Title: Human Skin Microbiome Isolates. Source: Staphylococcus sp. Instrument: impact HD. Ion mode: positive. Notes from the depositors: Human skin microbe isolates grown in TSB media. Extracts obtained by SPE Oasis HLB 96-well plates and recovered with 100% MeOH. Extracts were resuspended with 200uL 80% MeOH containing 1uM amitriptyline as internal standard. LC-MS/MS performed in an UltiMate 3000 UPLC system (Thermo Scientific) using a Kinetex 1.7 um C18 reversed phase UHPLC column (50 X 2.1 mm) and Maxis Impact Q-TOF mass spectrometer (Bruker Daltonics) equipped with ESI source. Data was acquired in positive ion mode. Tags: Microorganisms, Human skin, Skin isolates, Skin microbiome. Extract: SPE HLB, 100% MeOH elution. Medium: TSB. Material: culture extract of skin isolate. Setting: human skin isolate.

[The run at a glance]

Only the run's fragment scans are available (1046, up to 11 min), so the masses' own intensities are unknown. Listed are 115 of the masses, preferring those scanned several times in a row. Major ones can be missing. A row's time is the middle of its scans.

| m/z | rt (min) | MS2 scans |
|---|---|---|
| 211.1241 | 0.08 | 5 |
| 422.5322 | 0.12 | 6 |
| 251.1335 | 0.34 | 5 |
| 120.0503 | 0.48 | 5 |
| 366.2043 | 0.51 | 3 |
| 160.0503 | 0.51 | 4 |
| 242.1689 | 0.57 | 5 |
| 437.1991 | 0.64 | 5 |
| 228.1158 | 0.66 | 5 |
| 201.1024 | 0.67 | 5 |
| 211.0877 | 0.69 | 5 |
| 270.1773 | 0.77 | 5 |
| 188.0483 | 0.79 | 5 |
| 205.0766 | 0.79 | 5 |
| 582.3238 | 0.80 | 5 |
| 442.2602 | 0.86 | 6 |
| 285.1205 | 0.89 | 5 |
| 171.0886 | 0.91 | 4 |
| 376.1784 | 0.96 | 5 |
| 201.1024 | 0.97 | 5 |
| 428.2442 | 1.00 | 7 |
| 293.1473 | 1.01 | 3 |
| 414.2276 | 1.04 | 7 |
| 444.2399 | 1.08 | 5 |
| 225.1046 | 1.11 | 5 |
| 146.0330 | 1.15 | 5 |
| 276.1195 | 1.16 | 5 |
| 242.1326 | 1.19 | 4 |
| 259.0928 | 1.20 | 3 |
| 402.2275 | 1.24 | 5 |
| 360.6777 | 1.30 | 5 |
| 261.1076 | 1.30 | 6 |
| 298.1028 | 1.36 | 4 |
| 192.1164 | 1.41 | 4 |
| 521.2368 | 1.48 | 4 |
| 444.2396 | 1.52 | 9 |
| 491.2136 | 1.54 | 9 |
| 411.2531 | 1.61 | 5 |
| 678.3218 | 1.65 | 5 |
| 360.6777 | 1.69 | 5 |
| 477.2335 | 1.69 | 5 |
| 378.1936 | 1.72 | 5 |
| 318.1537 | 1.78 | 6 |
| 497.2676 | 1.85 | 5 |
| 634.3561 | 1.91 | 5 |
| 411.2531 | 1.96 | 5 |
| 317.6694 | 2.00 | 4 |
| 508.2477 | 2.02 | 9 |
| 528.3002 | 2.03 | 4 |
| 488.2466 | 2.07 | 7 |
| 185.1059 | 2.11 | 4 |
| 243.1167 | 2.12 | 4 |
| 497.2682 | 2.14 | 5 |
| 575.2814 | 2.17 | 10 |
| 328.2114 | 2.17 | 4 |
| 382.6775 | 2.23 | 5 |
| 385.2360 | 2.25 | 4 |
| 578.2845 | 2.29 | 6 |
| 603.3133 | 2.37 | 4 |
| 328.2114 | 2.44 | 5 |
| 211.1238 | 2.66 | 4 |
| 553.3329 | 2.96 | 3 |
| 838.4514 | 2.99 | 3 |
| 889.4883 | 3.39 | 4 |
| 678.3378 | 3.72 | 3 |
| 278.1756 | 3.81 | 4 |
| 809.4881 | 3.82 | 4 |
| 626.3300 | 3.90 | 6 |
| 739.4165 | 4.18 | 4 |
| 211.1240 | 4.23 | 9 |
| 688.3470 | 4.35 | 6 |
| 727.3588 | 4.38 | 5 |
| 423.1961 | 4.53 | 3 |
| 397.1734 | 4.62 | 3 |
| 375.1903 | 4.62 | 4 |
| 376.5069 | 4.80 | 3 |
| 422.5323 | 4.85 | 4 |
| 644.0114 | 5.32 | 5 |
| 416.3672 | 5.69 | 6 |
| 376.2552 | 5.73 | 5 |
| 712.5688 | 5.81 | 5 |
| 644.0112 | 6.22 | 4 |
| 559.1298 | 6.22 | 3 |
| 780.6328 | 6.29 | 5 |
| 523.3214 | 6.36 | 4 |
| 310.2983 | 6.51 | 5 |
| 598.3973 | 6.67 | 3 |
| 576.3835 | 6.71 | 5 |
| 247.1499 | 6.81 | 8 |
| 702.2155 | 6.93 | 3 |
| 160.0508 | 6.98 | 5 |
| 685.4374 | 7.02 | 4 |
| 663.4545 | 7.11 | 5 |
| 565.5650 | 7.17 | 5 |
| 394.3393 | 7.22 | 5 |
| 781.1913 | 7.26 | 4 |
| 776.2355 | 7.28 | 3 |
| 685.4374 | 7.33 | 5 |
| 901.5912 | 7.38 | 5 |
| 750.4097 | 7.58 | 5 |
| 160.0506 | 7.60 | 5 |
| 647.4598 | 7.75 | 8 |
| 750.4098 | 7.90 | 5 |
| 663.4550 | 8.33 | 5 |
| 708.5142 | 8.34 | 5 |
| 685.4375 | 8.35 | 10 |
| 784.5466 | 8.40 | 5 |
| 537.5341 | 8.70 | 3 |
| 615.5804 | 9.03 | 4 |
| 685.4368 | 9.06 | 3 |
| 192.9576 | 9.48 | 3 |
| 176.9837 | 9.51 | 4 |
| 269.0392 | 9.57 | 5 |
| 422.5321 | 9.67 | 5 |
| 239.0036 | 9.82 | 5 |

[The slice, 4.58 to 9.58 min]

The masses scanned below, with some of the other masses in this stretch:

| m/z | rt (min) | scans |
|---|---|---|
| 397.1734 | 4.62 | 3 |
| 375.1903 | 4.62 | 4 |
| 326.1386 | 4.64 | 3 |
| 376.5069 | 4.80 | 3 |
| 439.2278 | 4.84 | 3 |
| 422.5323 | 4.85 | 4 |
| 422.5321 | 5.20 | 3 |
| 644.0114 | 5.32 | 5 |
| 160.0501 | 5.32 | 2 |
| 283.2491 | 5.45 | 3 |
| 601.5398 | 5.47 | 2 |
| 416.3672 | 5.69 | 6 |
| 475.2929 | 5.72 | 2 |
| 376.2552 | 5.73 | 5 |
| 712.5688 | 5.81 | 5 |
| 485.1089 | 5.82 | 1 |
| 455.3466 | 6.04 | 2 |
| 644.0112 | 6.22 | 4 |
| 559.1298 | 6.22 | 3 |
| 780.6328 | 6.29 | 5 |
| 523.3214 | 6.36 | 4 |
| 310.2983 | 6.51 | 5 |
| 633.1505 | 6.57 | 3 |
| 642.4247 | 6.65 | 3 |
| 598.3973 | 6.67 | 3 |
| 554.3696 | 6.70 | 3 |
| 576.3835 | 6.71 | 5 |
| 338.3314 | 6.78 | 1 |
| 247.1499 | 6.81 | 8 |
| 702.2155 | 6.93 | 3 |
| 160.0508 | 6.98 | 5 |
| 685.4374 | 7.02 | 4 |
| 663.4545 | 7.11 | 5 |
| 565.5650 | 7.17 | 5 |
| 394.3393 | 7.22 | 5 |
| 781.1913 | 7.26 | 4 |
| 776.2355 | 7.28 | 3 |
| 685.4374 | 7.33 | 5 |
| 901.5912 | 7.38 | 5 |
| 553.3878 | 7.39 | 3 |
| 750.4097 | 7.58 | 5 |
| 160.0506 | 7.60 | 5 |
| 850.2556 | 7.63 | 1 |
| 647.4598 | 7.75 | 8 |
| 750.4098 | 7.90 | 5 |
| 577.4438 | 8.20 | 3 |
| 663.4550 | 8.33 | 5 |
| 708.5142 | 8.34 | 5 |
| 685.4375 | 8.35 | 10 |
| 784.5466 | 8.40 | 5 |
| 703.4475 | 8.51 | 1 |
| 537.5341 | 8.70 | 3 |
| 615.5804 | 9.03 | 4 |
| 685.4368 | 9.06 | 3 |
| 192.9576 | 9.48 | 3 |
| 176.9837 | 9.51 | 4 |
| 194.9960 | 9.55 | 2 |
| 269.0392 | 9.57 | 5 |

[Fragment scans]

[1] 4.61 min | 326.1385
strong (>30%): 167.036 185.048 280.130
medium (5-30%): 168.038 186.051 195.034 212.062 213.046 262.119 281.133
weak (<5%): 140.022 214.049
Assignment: Ion C19H20NO4+, likely [M+H]+ of C19H19NO4; structure open.

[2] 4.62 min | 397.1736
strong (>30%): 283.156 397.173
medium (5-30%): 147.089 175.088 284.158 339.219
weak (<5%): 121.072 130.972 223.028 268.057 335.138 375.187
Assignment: Ion formula probably C20H26N2NaO5+. A better scan would help confirm this.

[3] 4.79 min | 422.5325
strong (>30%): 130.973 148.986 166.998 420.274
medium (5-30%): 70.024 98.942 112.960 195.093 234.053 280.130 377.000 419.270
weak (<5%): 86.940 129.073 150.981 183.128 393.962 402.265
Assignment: Likely inorganic or metal-containing ion. Confidence 0.80.

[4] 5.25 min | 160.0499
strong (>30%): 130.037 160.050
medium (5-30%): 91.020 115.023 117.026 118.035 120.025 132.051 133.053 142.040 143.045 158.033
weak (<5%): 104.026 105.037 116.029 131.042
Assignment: Losses from the precursor: H2O to 142.040. Small ions: 143.045 C5H7N2O3+.

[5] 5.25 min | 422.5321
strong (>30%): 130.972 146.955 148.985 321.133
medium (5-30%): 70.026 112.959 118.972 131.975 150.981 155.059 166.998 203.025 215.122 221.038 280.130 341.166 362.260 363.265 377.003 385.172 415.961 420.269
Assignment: Likely inorganic or metal-containing ion. A better scan would help confirm this. Confidence 0.78.

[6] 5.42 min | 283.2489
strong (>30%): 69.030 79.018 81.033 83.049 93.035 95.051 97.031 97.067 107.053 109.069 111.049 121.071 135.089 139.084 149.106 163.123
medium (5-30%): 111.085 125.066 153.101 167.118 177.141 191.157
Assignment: Small ions: 167.118 C9H15N2O+, 83.049 C5H7O+, 81.033 C5H5O+, 79.018 C5H3O+.

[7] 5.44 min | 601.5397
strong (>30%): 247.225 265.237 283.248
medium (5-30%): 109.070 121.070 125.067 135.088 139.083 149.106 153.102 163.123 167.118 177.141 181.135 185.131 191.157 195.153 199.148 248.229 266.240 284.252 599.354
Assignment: Small ions: 167.118 C9H15N2O+, 163.123 C10H15N2+.

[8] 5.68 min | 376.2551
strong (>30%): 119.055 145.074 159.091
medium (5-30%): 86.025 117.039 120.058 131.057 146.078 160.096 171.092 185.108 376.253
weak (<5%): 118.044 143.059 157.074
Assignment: Small ions: 171.092 C11H11N2+, 159.091 C10H11N2+. Possible markers: 159.091 (tryptophan immonium).

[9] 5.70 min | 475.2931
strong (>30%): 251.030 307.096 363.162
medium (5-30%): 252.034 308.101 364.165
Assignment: Ion formula probably C26H35N8O+. Another ion of the same compound would help confirm this. Some main peaks are unassigned, so the spectrum may be mixed.

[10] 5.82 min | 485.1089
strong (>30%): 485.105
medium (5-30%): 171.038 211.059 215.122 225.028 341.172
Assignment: Likely siloxane background ion. A better scan would help confirm this. Confidence 0.93.

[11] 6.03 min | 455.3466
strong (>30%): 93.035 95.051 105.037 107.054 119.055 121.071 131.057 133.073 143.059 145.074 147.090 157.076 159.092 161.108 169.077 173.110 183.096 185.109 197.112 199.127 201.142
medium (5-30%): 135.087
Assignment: Small ions: 169.077 C11H9N2+, 159.092 C10H11N2+, 157.076 C10H9N2+. Possible markers: 159.092 (tryptophan immonium).

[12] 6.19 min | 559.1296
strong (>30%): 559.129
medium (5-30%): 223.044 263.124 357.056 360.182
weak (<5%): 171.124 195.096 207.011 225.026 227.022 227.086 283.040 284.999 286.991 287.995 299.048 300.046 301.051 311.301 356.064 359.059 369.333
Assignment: Ion formula probably C26H25ClN6NaO3S+. A better scan would help confirm this. Confidence 0.69.
Ranked candidates for C26H25ClN6O3S [M+Na]+:
- N#CCCN(C1CCCC1)S(=O)(=O)c1ccc(Nc2ncc3c(n2)-c2ccc(Cl)cc2NC(=O)C3)cc1: 8%
- [C-]#[N+]CCN(C1CCCC1)S(=O)(=O)c1ccc(Nc2ncc3c(n2)-c2ccc(Cl)cc2NC(=O)C3)cc1: 3%
- something else: 89%
Peak assignments:
- m/z 559.129 C26H25ClN6NaO3S+ (precursor)
- m/z 360.182 C21H22N5O+ loss of C5H3ClNNaO2S
- m/z 171.124 C7H15N4O+

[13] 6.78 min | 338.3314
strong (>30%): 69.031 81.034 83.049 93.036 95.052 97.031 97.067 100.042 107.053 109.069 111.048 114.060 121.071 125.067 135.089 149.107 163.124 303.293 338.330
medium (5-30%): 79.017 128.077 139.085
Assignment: Losses from the precursor: H2O + NH3 to 303.293. Small ions: 83.049 C5H7O+, 81.034 C5H5O+.

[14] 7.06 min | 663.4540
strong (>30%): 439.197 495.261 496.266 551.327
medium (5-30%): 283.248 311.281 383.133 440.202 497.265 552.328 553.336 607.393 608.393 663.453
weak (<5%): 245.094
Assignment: Composition C42H64O4P+; not identified further. A better scan would help confirm this.

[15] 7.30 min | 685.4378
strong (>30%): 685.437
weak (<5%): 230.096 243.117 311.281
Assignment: Ion formula probably C37H67O7P2+. A better scan would help confirm this.

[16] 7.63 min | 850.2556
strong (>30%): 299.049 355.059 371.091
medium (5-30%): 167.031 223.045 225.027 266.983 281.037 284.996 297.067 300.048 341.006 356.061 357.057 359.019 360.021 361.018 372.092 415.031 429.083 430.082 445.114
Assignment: Ion formula probably C42H44NO18+. Another ion of the same compound would help confirm this. Confidence 0.77.
Peak assignments:
- m/z 445.114 C22H21O10+
- m/z 430.082 C13H20NO15+
- m/z 429.083 C21H17O10+
- m/z 415.031 C19H11O11+
- m/z 372.092 C15H18NO10+
- m/z 371.091 C23H15O5+
- m/z 361.018 C16H9O10+
- m/z 284.996 C6H7NO12+•
- m/z 223.045 C7H11O8+

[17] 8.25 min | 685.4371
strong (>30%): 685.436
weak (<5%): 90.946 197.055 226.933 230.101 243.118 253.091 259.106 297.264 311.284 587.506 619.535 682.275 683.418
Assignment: Composition C42H63NaO4P+; not identified further. Another ion of the same compound would help confirm this.

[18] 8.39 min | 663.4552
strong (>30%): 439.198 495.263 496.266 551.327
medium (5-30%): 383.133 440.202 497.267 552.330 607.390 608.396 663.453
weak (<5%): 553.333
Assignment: [M+H]+, C42H63O4P, c1(C(C)(C)C)cc(C(C)(C)C)ccc1OP(=O)(Oc1ccc(C(C)(C)C)cc1C(C)(C)C)Oc1ccc(C(C)(C)C)cc1C(C)(C)C, Tris(2,4-di-tert-butylphenyl)phosphate [level 2]. Belongs to Organic acids and derivatives > Organic phosphoric acids and derivatives.
Peak assignments:
- m/z 663.453 C42H64O4P+ (precursor)
- m/z 607.390 C38H56O4P+ loss of C4H8
- m/z 551.327 C34H48O4P+ loss of C8H16

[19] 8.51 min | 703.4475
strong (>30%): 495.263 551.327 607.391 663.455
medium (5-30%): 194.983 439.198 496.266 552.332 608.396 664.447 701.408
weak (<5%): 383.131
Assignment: Ion formula probably C42H65NaO5P+. Confidence 0.87.
Peak assignments:
- m/z 663.455 C42H64O4P+ loss of HNaO
- m/z 495.263 C28H41NaO4P+
- m/z 194.983 C6H5NaO4P+

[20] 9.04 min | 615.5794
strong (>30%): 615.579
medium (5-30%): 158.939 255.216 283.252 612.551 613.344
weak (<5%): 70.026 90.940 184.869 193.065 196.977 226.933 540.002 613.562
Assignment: Likely inorganic or metal-containing ion. A better scan would help confirm this. Confidence 0.78.

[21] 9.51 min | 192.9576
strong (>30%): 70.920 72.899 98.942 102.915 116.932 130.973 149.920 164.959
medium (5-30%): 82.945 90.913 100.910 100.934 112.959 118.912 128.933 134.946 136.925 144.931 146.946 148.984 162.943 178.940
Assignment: Likely inorganic or metal-containing ion. Confidence 0.80.

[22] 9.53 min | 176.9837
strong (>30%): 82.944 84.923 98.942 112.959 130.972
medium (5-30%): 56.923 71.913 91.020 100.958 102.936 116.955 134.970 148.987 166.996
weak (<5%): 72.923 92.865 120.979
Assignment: Likely inorganic or metal-containing ion. Confidence 0.80.

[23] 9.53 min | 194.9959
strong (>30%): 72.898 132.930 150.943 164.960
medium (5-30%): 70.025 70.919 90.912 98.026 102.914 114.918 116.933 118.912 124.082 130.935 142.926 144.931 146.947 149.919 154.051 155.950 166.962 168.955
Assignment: Likely inorganic or metal-containing ion. Confidence 0.80.

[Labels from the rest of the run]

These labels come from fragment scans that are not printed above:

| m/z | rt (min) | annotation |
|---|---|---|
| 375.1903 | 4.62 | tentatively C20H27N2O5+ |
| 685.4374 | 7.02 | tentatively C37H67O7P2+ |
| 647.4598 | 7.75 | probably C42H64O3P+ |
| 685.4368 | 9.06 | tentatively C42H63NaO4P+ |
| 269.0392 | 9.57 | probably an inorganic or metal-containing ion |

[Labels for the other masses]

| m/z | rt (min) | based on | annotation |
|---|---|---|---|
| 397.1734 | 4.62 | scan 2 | tentatively C20H26N2NaO5+ |
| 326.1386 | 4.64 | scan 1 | probably C19H19NO4 [M+H]+ |
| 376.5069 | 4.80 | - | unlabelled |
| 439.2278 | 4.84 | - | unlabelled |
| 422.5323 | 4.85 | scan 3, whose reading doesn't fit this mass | unlabelled |
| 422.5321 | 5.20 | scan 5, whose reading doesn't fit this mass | unlabelled |
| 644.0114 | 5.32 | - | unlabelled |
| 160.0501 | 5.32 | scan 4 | unlabelled |
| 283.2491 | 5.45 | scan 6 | unlabelled |
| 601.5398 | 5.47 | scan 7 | unlabelled |
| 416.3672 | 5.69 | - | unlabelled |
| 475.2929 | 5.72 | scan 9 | tentatively C26H35N8O+ (the spectrum may be mixed) |
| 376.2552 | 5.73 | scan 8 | unlabelled |
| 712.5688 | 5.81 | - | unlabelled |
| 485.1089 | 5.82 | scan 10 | probably a siloxane background ion |
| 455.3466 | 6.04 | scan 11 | unlabelled |
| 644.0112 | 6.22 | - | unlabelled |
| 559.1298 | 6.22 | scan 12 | tentatively C26H25ClN6NaO3S+ |
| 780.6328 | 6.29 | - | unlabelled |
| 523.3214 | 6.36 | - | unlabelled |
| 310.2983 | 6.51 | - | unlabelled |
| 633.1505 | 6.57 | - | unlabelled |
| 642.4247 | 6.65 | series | likely an ethoxylated polymer, in a series 44.026 Da apart in neutral mass |
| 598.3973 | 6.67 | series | likely an ethoxylated polymer, in a series 44.026 Da apart in neutral mass |
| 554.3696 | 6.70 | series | likely an ethoxylated polymer, in a series 44.026 Da apart in neutral mass |
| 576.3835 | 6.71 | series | likely an ethoxylated polymer, in a series 44.026 Da apart in neutral mass |
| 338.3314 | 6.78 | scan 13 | unlabelled |
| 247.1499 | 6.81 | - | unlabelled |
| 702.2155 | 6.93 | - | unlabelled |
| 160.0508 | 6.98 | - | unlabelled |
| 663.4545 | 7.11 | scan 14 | probably C42H64O4P+ |
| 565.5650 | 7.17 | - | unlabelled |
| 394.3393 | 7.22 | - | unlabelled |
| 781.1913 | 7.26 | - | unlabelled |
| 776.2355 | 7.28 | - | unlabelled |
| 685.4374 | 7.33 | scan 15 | tentatively C37H67O7P2+ |
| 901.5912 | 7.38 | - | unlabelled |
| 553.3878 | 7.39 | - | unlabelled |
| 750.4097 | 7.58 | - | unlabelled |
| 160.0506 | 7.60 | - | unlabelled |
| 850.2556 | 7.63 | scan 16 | tentatively C42H44NO18+ |
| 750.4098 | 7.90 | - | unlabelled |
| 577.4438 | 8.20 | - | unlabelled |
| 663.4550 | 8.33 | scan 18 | putatively Tris(2,4-di-tert-butylphenyl)phosphate, C42H63O4P [M+H]+, usually a lab contaminant |
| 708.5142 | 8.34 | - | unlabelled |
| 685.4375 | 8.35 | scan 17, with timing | probably [M+Na]+ of the molecule that gives 663.4550 (putatively Tris(2,4-di-tert-butylphenyl)phosphate), usually a lab contaminant |
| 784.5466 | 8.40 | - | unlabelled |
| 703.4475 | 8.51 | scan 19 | tentatively C42H65NaO5P+ |
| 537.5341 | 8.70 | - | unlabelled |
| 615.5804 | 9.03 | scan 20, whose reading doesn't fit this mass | unlabelled |
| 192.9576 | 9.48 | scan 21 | probably an inorganic or metal-containing ion |
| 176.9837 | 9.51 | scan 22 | probably an inorganic or metal-containing ion |
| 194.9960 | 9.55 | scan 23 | probably an inorganic or metal-containing ion |

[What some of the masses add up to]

- At 8.33 min, 2 masses probably come from one molecule, putatively Tris(2,4-di-tert-butylphenyl)phosphate (C42H63O4P), usually a lab contaminant: 663.4550 [M+H]+ and 685.4375 [M+Na]+.